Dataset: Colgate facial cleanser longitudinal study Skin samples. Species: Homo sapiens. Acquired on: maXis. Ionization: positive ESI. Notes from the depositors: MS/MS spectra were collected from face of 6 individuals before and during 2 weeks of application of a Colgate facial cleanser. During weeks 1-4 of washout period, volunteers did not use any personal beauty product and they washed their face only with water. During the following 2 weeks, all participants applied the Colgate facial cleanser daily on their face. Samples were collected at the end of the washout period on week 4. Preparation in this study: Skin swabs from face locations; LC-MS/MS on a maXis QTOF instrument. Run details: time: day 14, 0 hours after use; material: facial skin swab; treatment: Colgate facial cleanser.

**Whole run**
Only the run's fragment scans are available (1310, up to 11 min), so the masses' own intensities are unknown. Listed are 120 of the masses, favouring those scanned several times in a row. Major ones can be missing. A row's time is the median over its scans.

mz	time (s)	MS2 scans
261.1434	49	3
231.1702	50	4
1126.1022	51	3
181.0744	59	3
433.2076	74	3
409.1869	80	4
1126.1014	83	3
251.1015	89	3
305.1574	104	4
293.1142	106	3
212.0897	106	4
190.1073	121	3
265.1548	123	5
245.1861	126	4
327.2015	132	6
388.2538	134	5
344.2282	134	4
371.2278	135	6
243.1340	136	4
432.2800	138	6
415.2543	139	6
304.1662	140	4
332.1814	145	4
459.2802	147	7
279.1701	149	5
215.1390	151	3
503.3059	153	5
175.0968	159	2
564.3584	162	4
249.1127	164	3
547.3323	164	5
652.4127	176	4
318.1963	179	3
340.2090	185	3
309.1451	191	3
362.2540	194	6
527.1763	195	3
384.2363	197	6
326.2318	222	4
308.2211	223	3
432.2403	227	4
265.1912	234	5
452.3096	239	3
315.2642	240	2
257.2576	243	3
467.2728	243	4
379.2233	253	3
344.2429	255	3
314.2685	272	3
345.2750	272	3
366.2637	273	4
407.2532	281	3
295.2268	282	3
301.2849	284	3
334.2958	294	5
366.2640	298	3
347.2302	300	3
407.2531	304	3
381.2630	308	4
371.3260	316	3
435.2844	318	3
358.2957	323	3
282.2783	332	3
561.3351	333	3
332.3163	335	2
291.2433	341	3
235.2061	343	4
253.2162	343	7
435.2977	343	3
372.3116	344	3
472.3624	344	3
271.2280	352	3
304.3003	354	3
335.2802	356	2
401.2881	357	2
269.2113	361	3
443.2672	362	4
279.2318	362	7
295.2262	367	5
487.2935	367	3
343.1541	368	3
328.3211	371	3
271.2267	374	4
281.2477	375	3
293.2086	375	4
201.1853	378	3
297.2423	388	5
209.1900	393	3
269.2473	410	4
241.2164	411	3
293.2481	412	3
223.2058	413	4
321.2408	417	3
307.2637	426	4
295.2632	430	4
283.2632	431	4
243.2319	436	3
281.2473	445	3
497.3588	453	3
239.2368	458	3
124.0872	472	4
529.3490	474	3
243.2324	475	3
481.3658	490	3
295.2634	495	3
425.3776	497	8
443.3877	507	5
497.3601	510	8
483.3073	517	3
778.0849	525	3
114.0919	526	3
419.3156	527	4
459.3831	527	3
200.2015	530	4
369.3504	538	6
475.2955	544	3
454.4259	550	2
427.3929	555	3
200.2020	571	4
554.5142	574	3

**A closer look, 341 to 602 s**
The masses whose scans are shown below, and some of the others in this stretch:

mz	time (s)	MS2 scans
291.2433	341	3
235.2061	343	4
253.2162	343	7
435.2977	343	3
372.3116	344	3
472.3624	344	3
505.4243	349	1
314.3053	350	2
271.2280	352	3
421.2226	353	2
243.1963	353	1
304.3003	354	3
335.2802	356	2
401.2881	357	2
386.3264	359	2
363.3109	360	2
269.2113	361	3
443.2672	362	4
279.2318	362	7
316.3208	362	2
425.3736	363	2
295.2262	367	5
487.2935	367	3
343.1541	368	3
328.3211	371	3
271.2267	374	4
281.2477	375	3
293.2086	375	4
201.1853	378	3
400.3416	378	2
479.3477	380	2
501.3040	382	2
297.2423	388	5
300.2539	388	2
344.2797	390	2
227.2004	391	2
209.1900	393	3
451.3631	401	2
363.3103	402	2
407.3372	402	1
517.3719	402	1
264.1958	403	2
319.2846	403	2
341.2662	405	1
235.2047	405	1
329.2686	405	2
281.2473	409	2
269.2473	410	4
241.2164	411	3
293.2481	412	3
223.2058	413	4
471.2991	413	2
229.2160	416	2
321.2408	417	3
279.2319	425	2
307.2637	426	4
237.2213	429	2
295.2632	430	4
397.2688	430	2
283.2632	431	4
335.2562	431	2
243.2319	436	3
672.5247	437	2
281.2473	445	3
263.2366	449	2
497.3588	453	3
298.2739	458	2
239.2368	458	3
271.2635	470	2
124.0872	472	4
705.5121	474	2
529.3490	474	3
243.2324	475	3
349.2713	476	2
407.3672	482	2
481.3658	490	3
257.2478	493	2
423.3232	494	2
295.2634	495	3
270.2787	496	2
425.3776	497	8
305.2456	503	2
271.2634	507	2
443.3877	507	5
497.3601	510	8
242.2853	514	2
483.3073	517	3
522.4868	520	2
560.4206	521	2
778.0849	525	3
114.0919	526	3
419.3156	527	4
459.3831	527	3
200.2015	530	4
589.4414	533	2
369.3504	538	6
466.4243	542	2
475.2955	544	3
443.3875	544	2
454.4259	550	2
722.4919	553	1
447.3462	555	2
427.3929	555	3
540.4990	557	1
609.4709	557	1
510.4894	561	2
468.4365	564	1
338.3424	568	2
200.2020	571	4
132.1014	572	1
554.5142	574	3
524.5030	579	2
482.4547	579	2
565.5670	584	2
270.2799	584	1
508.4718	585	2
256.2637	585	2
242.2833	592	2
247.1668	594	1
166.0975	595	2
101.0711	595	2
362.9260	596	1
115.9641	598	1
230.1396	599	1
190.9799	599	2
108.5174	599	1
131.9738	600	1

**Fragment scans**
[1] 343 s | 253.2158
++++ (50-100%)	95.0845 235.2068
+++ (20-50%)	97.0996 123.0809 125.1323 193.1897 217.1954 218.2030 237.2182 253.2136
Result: Ion formula C16H29O2+; adduct and structure open. (p = 0.99).
Assigned peaks:
95.0845 C7H11+
123.0809 C8H11O+
125.1323 C9H17+
217.1954 C16H25+ (loss of 2 H2O)
235.2068 C16H27O+ (loss of H2O)
253.2136 C16H29O2+ (precursor)

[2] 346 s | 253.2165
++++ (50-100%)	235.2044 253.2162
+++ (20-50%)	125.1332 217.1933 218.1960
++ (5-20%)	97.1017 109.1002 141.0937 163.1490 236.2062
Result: Ion formula C16H29O2+; adduct and structure open. (p = 0.98).
Assigned peaks:
97.1017 C7H13+
109.1002 C8H13+
125.1332 C9H17+
163.1490 C12H19+ (loss of C4H10O2)
217.1933 C16H25+ (loss of 2 H2O)
235.2044 C16H27O+ (loss of H2O)
253.2162 C16H29O2+ (precursor)

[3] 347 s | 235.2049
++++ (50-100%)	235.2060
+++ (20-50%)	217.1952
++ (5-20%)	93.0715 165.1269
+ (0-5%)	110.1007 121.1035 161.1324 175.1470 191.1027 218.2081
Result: Ion formula C16H27O+; adduct and structure open. (p = 0.98).
Chance of each structure for C16H26O [M+H]+:
30% CC1CC(C)(C)C2=C(CC3(C)OC3C2)C1(C)C
6% C=C1CCC2=C(C)CCC(C(C)C)C2(C)C1O
6% C=C1CC2(C)OC3(CC2C(C)C)C(C)CCC13
3% CC(C)C1OC2CCCCC2C2=CCCCC21
55% none of these
Assigned peaks:
161.1324 C12H17+ (loss of C4H10O)
165.1269 C11H17O+ (loss of C5H10)
175.1470 C13H19+ (loss of C3H8O)
217.1952 C16H25+ (loss of H2O)
235.2060 C16H27O+ (precursor)

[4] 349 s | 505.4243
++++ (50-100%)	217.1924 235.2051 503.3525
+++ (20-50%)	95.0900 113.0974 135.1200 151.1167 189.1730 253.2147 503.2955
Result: Tentative composition C32H57O4+. Some main peaks are unassigned, so the spectrum may be mixed.

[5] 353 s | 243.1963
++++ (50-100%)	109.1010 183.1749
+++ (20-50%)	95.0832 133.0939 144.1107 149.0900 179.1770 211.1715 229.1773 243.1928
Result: Tentative composition C14H27O3+. This scan alone may not settle the call.

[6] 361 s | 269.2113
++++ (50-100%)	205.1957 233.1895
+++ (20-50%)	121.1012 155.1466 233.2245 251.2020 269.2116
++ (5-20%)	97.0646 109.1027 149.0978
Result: Ion formula C16H29O3+; adduct and structure open. (p = 0.97).
Assigned peaks:
97.0646 C6H9O+
121.1012 C9H13+
205.1957 C15H25+ (loss of CH2O2 + H2O)
233.1895 C16H25O+ (loss of 2 H2O)
251.2020 C16H27O2+ (loss of H2O)
269.2116 C16H29O3+ (precursor)

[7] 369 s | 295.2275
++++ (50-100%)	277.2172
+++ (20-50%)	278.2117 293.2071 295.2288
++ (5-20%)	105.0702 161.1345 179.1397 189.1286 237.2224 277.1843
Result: Ion formula C18H31O3+; adduct and structure open. (p = 0.97). Class: Fatty Acyls.
Assigned peaks:
105.0702 C8H9+
237.2224 C16H29O+ (loss of C2H2O2)
277.2172 C18H29O2+ (loss of H2O)
295.2288 C18H31O3+ (precursor)

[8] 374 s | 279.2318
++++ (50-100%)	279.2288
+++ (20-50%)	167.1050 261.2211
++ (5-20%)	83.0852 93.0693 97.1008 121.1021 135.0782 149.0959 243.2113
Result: Ion formula C18H31O2+; adduct and structure open. (p = 0.99).
Assigned peaks:
83.0852 C6H11+
93.0693 C7H9+
97.1008 C7H13+
121.1021 C9H13+
149.0959 C10H13O+
167.1050 C10H15O2+
243.2113 C18H27+ (loss of 2 H2O)
261.2211 C18H29O+ (loss of H2O)
279.2288 C18H31O2+ (precursor)

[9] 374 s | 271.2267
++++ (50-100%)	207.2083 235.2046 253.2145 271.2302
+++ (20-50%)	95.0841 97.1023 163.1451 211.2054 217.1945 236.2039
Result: Ion formula C16H31O3+; adduct and structure open. (p = 0.98).
Assigned peaks:
95.0841 C7H11+
97.1023 C7H13+
211.2054 C14H27O+ (loss of C2H4O2)
217.1945 C16H25+ (loss of 3 H2O)
235.2046 C16H27O+ (loss of 2 H2O)
253.2145 C16H29O2+ (loss of H2O)

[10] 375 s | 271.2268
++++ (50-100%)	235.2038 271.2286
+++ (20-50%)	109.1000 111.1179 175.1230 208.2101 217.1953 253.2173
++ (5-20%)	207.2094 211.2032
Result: Ion formula C16H31O3+; adduct and structure open. (p = 0.94).
Assigned peaks:
109.1000 C8H13+
111.1179 C8H15+
207.2094 C15H27+ (loss of CH2O2 + H2O)
217.1953 C16H25+ (loss of 3 H2O)
235.2038 C16H27O+ (loss of 2 H2O)
253.2173 C16H29O2+ (loss of H2O)
271.2286 C16H31O3+ (precursor)

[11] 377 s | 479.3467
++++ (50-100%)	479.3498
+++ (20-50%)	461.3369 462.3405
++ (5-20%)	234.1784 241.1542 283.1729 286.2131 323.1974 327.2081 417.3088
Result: Neutral losses: H2O to 461.3369. No formula scored well. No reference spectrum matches.

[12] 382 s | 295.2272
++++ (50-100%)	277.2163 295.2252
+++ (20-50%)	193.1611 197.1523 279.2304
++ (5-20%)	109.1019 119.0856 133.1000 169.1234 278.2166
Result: Ion formula C18H31O3+; adduct and structure open. (p = 0.97).
Assigned peaks:
109.1019 C8H13+
119.0856 C9H11+
133.1000 C10H13+
169.1234 C10H17O2+
197.1523 C12H21O2+ (loss of C6H10O)
277.2163 C18H29O2+ (loss of H2O)
295.2252 C18H31O3+ (precursor)

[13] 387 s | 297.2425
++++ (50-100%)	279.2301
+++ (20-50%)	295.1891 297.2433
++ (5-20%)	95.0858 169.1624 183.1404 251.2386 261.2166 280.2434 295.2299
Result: Ion formula C18H33O3+; adduct and structure open. (p = 1.00).
Assigned peaks:
95.0858 C7H11+
251.2386 C17H31O+ (loss of CH2O2)
279.2301 C18H31O2+ (loss of H2O)
297.2433 C18H33O3+ (precursor)

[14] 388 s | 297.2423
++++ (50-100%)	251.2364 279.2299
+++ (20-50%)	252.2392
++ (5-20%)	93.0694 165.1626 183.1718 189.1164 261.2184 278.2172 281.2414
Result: Ion formula C18H33O3+; adduct and structure open. (p = 0.98).
Assigned peaks:
93.0694 C7H9+
165.1626 C12H21+
251.2364 C17H31O+ (loss of CH2O2)
279.2299 C18H31O2+ (loss of H2O)

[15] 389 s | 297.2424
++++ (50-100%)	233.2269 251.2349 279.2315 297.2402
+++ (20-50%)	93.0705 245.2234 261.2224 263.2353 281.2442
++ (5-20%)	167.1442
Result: Ion formula C18H33O3+; adduct and structure open. (p = 0.98).
Assigned peaks:
93.0705 C7H9+
233.2269 C17H29+ (loss of CH2O2 + H2O)
251.2349 C17H31O+ (loss of CH2O2)
261.2224 C18H29O+ (loss of 2 H2O)
279.2315 C18H31O2+ (loss of H2O)
297.2402 C18H33O3+ (precursor)

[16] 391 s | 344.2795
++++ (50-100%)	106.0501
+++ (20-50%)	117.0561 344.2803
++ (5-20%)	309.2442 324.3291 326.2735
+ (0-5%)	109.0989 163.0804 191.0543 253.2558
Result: Ion formula C19H38NO4+; adduct and structure open. (p = 0.99). Class: Carboxylic acids and derivatives.
Assigned peaks:
106.0501 C3H8NO3+
309.2442 C19H33O3+ (loss of H2O + NH3)
344.2803 C19H38NO4+ (precursor)

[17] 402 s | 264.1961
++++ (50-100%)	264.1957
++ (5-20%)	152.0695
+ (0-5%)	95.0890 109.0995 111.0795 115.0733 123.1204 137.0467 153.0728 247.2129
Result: Likely formula C16H25NO2 ([M+H]+, ion C16H26NO2+). This scan alone may not settle the call. (p = 0.79).
Assigned peaks:
111.0795 C7H11O+
152.0695 C8H10NO2+
264.1957 C16H26NO2+ (precursor)

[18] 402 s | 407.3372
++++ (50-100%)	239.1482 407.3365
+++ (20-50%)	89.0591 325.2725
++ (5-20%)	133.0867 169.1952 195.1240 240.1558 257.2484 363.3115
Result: Tentatively Laureth-5, CCCCCCCCCCCCOCCOCCOCCOCCOCCO or a related isomer (C22H46O6, [M+H]+). (p = 0.58). Class: Organooxygen compounds.
Assigned peaks:
169.1952 C12H25+
195.1240 C8H19O5+
239.1482 C10H23O6+
257.2484 C16H33O2+
325.2725 C20H37O3+
363.3115 C20H43O5+ (loss of C2H4O)
407.3365 C22H47O6+ (precursor)

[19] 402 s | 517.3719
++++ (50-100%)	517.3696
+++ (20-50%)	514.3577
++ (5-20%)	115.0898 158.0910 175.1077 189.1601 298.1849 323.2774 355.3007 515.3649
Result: Tentative composition C26H54NaO8+. Another ion of the same compound would help confirm this.

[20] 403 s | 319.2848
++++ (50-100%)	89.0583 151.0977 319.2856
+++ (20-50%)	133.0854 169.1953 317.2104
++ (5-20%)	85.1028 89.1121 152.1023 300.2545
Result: Ion formula C18H39O4+; adduct and structure open. This scan alone may not settle the call.

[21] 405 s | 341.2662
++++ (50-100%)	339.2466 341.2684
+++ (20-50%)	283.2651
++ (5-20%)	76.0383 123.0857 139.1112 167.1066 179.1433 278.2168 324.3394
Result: By mass alone: 76.0383 C2H6NO2+. No formula scored well. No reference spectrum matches.

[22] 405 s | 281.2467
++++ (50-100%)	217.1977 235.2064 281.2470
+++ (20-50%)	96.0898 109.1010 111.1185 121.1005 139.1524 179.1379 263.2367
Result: Tentatively the lipid FA 16:2 ethyl ester (C18H32O2, [M+H]+).

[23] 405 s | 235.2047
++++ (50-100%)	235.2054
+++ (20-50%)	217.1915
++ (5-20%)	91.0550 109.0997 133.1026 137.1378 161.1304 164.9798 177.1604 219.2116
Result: Tentative composition C16H27O+.

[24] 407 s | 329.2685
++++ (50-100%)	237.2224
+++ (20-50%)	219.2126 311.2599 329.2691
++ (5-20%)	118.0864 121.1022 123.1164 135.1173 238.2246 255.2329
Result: Probably MG 16:1, C19H36O4, as [M+H]+. (p = 0.76).
Assigned peaks:
121.1022 C9H13+
123.1164 C9H15+
135.1173 C10H15+
237.2224 C16H29O+ (loss of C3H8O3)
255.2329 C16H31O2+ (loss of C3H6O2)
311.2599 C19H35O3+ (loss of H2O)
329.2691 C19H37O4+ (precursor)

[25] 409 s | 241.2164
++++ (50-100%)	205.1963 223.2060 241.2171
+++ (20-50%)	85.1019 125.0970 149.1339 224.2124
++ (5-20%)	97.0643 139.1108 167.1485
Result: Likely formula C15H28O2 ([M+H]+, ion C15H29O2+). (p = 0.91).
Assigned peaks:
85.1019 C6H13+
97.0643 C6H9O+
125.0970 C8H13O+
139.1108 C9H15O+
205.1963 C15H25+ (loss of 2 H2O)
223.2060 C15H27O+ (loss of H2O)
241.2171 C15H29O2+ (precursor)

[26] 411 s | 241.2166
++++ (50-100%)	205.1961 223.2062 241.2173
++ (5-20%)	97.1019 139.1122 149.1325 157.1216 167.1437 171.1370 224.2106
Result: Likely formula C15H28O2 ([M+H]+, ion C15H29O2+). (p = 0.94).
Assigned peaks:
97.1019 C7H13+
139.1122 C9H15O+
157.1216 C9H17O2+ (loss of C6H12)
167.1437 C11H19O+ (loss of C4H10O)
171.1370 C10H19O2+ (loss of C5H10)
205.1961 C15H25+ (loss of 2 H2O)
223.2062 C15H27O+ (loss of H2O)
241.2173 C15H29O2+ (precursor)

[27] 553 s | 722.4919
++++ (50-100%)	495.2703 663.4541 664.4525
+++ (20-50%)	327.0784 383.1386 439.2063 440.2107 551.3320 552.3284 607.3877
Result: Tentative composition C44H69NO5P+. (p = 0.58).
Assigned peaks:
383.1386 C22H24O4P+
551.3320 C34H48O4P+
607.3877 C38H56O4P+
663.4541 C42H64O4P+ (loss of C2H5NO)
664.4525 C41H63NO4P+ (loss of C3H6O)

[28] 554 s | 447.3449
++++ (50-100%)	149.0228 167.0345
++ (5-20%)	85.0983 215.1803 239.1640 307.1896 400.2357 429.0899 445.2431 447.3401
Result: Likely formula C28H46O4 ([M+H]+, ion C28H47O4+). (p = 0.87).
Chance of each structure for C28H46O4 [M+H]+:
7% bis(3-ethyl-2-methylheptan-2-yl) benzene-1,2-dicarboxylate, CCCCC(CC)C(C)(C)OC(=O)c1ccccc1C(=O)OC(C)(C)C(CC)CCCC
6% bis(2-propylheptyl) benzene-1,2-dicarboxylate, CCCCCC(CCC)COC(=O)c1ccccc1C(=O)OCC(CCC)CCCCC
5% CC(CCC(=O)OC(C)(C)C)C1CCC2C3C(O)CC4CC(=O)CCC4(C)C3CCC12C
82% none of these
Assigned peaks:
149.0228 C8H5O3+
167.0345 C8H7O4+
215.1803 C16H23+
239.1640 C14H23O3+
307.1896 C18H27O4+

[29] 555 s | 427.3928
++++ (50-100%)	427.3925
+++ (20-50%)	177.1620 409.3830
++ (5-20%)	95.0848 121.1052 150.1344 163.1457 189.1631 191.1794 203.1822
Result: Ion formula C30H51O+; adduct and structure open.

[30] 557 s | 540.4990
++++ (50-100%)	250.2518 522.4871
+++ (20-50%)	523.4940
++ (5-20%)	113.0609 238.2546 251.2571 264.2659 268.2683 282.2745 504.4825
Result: Ion formula C33H66NO4+; adduct and structure open. This scan alone may not settle the call. (p = 0.98).
Assigned peaks:
250.2518 C17H32N+
522.4871 C33H64NO3+ (loss of H2O)

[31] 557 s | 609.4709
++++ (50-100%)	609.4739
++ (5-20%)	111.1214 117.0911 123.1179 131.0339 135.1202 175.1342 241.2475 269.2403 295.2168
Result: Tentative composition C36H65O7+.

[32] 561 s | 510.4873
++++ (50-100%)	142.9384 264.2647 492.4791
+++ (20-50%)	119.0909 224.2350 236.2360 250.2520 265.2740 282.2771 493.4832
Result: Likely formula C32H63NO3 ([M+H]+, ion C32H64NO3+).

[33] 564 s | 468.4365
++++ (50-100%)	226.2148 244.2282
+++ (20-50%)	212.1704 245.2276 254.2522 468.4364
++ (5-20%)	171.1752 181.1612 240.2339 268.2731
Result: Tentative composition C29H58NO3+. This scan alone may not settle the call.

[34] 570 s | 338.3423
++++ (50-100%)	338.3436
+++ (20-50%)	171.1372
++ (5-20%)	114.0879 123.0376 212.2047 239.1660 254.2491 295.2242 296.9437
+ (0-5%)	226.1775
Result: Tentative composition C22H44NO+. This scan alone may not settle the call.

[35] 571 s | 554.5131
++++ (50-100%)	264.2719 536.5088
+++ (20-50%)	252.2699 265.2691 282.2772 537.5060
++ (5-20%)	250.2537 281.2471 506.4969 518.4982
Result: Ion formula C34H68NO4+; adduct and structure open. This scan alone may not settle the call.

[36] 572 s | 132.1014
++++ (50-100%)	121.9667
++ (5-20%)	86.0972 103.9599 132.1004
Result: Likely formula C6H13NO2 ([M+H]+, ion C6H14NO2+). Some main peaks are unassigned, so the spectrum may be mixed.

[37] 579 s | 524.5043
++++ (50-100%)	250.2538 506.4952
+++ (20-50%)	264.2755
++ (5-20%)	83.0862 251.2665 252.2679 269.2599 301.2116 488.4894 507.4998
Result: Likely formula C33H65NO3 ([M+H]+, ion C33H66NO3+). (p = 0.82). Class: Sphingolipids.
Assigned peaks:
83.0862 C6H11+
250.2538 C17H32N+
252.2679 C17H34N+
506.4952 C33H64NO2+ (loss of H2O)

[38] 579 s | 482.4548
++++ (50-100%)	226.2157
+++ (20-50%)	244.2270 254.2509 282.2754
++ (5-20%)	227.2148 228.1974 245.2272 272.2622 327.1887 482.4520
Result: Likely formula C30H59NO3 ([M+H]+, ion C30H60NO3+). (p = 0.89). Class: Fatty Acyls. This scan alone may not settle the call.
Assigned peaks:
226.2157 C14H28NO+
244.2270 C14H30NO2+
245.2272 C18H29+
482.4520 C30H60NO3+ (precursor)

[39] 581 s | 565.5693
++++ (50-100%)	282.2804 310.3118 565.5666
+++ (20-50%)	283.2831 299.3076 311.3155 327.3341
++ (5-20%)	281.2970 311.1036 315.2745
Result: Tentatively N-[2-(hexadecanoylamino)ethyl]octadecanamide, CCCCCCCCCCCCCCCCCC(=O)NCCNC(=O)CCCCCCCCCCCCCCC or a related isomer (C36H72N2O2, [M+H]+). (p = 0.69).
Assigned peaks:
281.2970 C18H37N2+
282.2804 C18H36NO+
299.3076 C18H39N2O+
310.3118 C20H40NO+
327.3341 C20H43N2O+
565.5666 C36H73N2O2+ (precursor)

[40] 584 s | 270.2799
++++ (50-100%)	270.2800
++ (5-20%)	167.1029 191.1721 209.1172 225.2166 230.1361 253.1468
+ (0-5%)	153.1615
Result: Tentative composition C17H36NO+. This scan alone may not settle the call.

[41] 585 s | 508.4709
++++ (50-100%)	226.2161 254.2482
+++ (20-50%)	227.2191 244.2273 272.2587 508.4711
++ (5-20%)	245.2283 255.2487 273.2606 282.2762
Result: Probably Cer 32:2;O2, C32H61NO3, as [M+H]+. (p = 0.89).
Assigned peaks:
226.2161 C14H28NO+
244.2273 C14H30NO2+
254.2482 C16H32NO+
272.2587 C16H34NO2+
508.4711 C32H62NO3+ (precursor)

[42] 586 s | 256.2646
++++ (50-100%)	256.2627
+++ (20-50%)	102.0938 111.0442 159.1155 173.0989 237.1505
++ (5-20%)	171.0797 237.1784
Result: Tentative composition C16H34NO+. This scan alone may not settle the call. Some main peaks are unassigned, so the spectrum may be mixed.

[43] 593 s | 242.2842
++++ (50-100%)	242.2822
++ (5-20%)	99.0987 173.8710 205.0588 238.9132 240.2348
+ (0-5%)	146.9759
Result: Tentative composition C16H36N+.

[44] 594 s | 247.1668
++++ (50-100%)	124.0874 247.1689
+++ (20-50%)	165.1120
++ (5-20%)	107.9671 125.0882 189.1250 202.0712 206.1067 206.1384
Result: Possibly a dimer of the ion at 124.0874. Tentative formulas, best first: C16H23O2+, score 0.16. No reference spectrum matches.

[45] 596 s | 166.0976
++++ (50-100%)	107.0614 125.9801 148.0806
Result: Tentative composition C8H12N3O+. This scan alone may not settle the call.

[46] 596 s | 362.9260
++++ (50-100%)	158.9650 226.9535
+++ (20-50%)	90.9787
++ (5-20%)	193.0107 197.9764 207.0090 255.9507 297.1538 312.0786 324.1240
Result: Likely salt cluster ion. (p = 0.80)

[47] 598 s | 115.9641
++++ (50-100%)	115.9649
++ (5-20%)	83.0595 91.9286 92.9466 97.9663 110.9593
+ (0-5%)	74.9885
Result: Likely inorganic or metal-containing ion. This scan alone may not settle the call. (p = 0.75)

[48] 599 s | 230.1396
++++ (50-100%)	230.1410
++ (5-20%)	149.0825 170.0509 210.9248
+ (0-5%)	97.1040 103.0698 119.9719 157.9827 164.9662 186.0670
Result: Tentative composition C12H16N5+. Another ion of the same compound would help confirm this.

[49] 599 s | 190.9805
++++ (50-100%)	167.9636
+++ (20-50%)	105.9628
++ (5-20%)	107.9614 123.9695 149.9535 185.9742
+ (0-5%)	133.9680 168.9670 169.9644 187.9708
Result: Likely inorganic or metal-containing ion. (p = 0.80)

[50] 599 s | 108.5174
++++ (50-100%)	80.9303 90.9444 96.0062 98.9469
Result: Likely inorganic or metal-containing ion. This scan alone may not settle the call. (p = 0.78)

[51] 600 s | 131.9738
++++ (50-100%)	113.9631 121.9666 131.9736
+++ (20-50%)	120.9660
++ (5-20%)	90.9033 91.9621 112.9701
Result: Likely inorganic or metal-containing ion. (p = 0.80)

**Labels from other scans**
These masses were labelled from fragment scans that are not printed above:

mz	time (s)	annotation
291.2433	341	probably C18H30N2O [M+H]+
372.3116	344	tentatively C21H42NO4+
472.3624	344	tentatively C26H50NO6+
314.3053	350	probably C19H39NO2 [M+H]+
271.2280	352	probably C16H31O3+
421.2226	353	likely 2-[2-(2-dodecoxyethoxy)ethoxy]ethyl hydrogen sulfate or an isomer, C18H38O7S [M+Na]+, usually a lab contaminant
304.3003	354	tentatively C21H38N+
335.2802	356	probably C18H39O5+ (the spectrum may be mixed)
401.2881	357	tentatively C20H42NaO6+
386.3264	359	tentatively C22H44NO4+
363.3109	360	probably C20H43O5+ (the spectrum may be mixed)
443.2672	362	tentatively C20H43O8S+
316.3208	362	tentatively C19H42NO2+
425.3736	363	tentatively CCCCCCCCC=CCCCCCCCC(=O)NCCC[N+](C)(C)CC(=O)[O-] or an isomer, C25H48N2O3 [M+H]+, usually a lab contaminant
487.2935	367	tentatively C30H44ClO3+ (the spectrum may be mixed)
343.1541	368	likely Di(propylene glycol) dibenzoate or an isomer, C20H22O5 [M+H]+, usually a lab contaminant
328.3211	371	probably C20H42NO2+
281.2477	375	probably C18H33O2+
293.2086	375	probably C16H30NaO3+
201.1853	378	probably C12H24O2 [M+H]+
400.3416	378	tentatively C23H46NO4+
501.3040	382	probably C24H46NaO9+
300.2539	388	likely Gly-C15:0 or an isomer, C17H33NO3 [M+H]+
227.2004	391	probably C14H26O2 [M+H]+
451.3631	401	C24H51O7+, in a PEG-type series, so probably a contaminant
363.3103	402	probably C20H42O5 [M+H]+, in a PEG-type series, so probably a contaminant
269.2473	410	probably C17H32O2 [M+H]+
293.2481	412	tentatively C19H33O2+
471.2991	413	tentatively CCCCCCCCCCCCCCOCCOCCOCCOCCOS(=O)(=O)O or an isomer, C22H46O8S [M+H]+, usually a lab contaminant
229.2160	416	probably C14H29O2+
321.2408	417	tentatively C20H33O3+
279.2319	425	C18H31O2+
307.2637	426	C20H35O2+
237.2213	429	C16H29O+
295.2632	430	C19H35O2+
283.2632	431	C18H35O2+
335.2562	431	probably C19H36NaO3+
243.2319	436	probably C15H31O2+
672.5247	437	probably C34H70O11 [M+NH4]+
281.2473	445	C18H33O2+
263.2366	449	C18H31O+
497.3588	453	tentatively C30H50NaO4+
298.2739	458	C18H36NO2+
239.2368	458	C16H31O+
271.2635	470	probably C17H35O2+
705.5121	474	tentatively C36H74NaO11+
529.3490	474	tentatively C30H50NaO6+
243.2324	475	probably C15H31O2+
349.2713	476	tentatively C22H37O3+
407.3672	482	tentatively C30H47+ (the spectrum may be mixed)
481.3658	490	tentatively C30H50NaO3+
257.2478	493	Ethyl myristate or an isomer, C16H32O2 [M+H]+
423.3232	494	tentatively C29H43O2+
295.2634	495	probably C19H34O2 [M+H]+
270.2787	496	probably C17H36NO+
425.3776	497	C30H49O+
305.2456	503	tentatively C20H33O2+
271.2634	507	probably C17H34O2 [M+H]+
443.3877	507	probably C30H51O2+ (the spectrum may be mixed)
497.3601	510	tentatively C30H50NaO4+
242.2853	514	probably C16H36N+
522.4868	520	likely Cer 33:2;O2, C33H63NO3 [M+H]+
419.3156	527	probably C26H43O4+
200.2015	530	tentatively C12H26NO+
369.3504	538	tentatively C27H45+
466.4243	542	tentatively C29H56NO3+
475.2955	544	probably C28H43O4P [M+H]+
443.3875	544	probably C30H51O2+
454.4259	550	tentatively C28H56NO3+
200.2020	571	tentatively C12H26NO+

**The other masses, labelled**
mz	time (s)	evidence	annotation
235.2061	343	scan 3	C16H27O+
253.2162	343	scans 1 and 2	C16H29O2+
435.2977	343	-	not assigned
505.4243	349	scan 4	tentatively C32H57O4+ (the spectrum may be mixed)
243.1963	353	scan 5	tentatively C14H27O3+
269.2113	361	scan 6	C16H29O3+
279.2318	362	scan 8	C18H31O2+
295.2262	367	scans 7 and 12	C18H31O3+
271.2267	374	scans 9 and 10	C16H31O3+
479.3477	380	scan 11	not assigned
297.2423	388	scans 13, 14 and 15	C18H33O3+
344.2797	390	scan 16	C19H38NO4+
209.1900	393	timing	probably [M+H-H2O]+ of the molecule that gives 227.2004 (C14H26O2)
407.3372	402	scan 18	tentatively Laureth-5 or an isomer, C22H46O6 [M+H]+, usually a lab contaminant
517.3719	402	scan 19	tentatively C26H54NaO8+
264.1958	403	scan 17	probably C16H25NO2 [M+H]+
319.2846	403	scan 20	probably C18H39O4+, in a PEG-type series, so probably a contaminant
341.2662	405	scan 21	not assigned
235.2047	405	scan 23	tentatively C16H27O+
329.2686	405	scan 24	likely MG 16:1, C19H36O4 [M+H]+
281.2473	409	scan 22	tentatively FA 16:2 ethyl ester, C18H32O2 [M+H]+
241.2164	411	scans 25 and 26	probably C15H28O2 [M+H]+
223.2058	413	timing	probably [M+H-H2O]+ of the molecule that gives 241.2164 (C15H28O2)
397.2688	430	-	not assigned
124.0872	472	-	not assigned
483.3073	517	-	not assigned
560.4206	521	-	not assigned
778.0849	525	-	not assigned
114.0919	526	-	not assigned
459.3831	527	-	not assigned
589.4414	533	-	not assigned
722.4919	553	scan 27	tentatively C44H69NO5P+
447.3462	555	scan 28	probably C28H46O4 [M+H]+
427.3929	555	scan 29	probably C30H51O+
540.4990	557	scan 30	probably C33H66NO4+
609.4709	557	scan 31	tentatively C36H65O7+
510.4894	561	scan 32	probably C32H63NO3 [M+H]+
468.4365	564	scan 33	tentatively C29H58NO3+
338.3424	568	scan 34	tentatively C22H44NO+
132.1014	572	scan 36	probably C6H13NO2 [M+H]+ (the spectrum may be mixed)
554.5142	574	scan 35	probably C34H68NO4+
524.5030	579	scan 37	probably C33H65NO3 [M+H]+
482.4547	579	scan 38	probably C30H59NO3 [M+H]+
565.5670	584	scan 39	tentatively N-[2-(hexadecanoylamino)ethyl]octadecanamide or an isomer, C36H72N2O2 [M+H]+, usually a lab contaminant
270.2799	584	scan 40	tentatively C17H36NO+
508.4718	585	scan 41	likely Cer 32:2;O2, C32H61NO3 [M+H]+
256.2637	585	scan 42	tentatively C16H34NO+ (the spectrum may be mixed)
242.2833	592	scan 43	tentatively C16H36N+
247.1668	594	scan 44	not assigned
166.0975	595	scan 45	tentatively C8H12N3O+
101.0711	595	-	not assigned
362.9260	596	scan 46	probably a salt cluster ion
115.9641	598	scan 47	probably an inorganic or metal-containing ion
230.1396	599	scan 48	tentatively C12H16N5+
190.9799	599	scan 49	probably an inorganic or metal-containing ion
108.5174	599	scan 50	probably an inorganic or metal-containing ion
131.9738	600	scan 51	probably an inorganic or metal-containing ion

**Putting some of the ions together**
- At 391 s, 2 masses probably come from one molecule, C14H26O2: 227.2004 [M+H]+ and 209.1900 [M+H-H2O]+.
- At 411 s, 2 masses probably come from one molecule, C15H28O2: 241.2164 [M+H]+ and 223.2058 [M+H-H2O]+.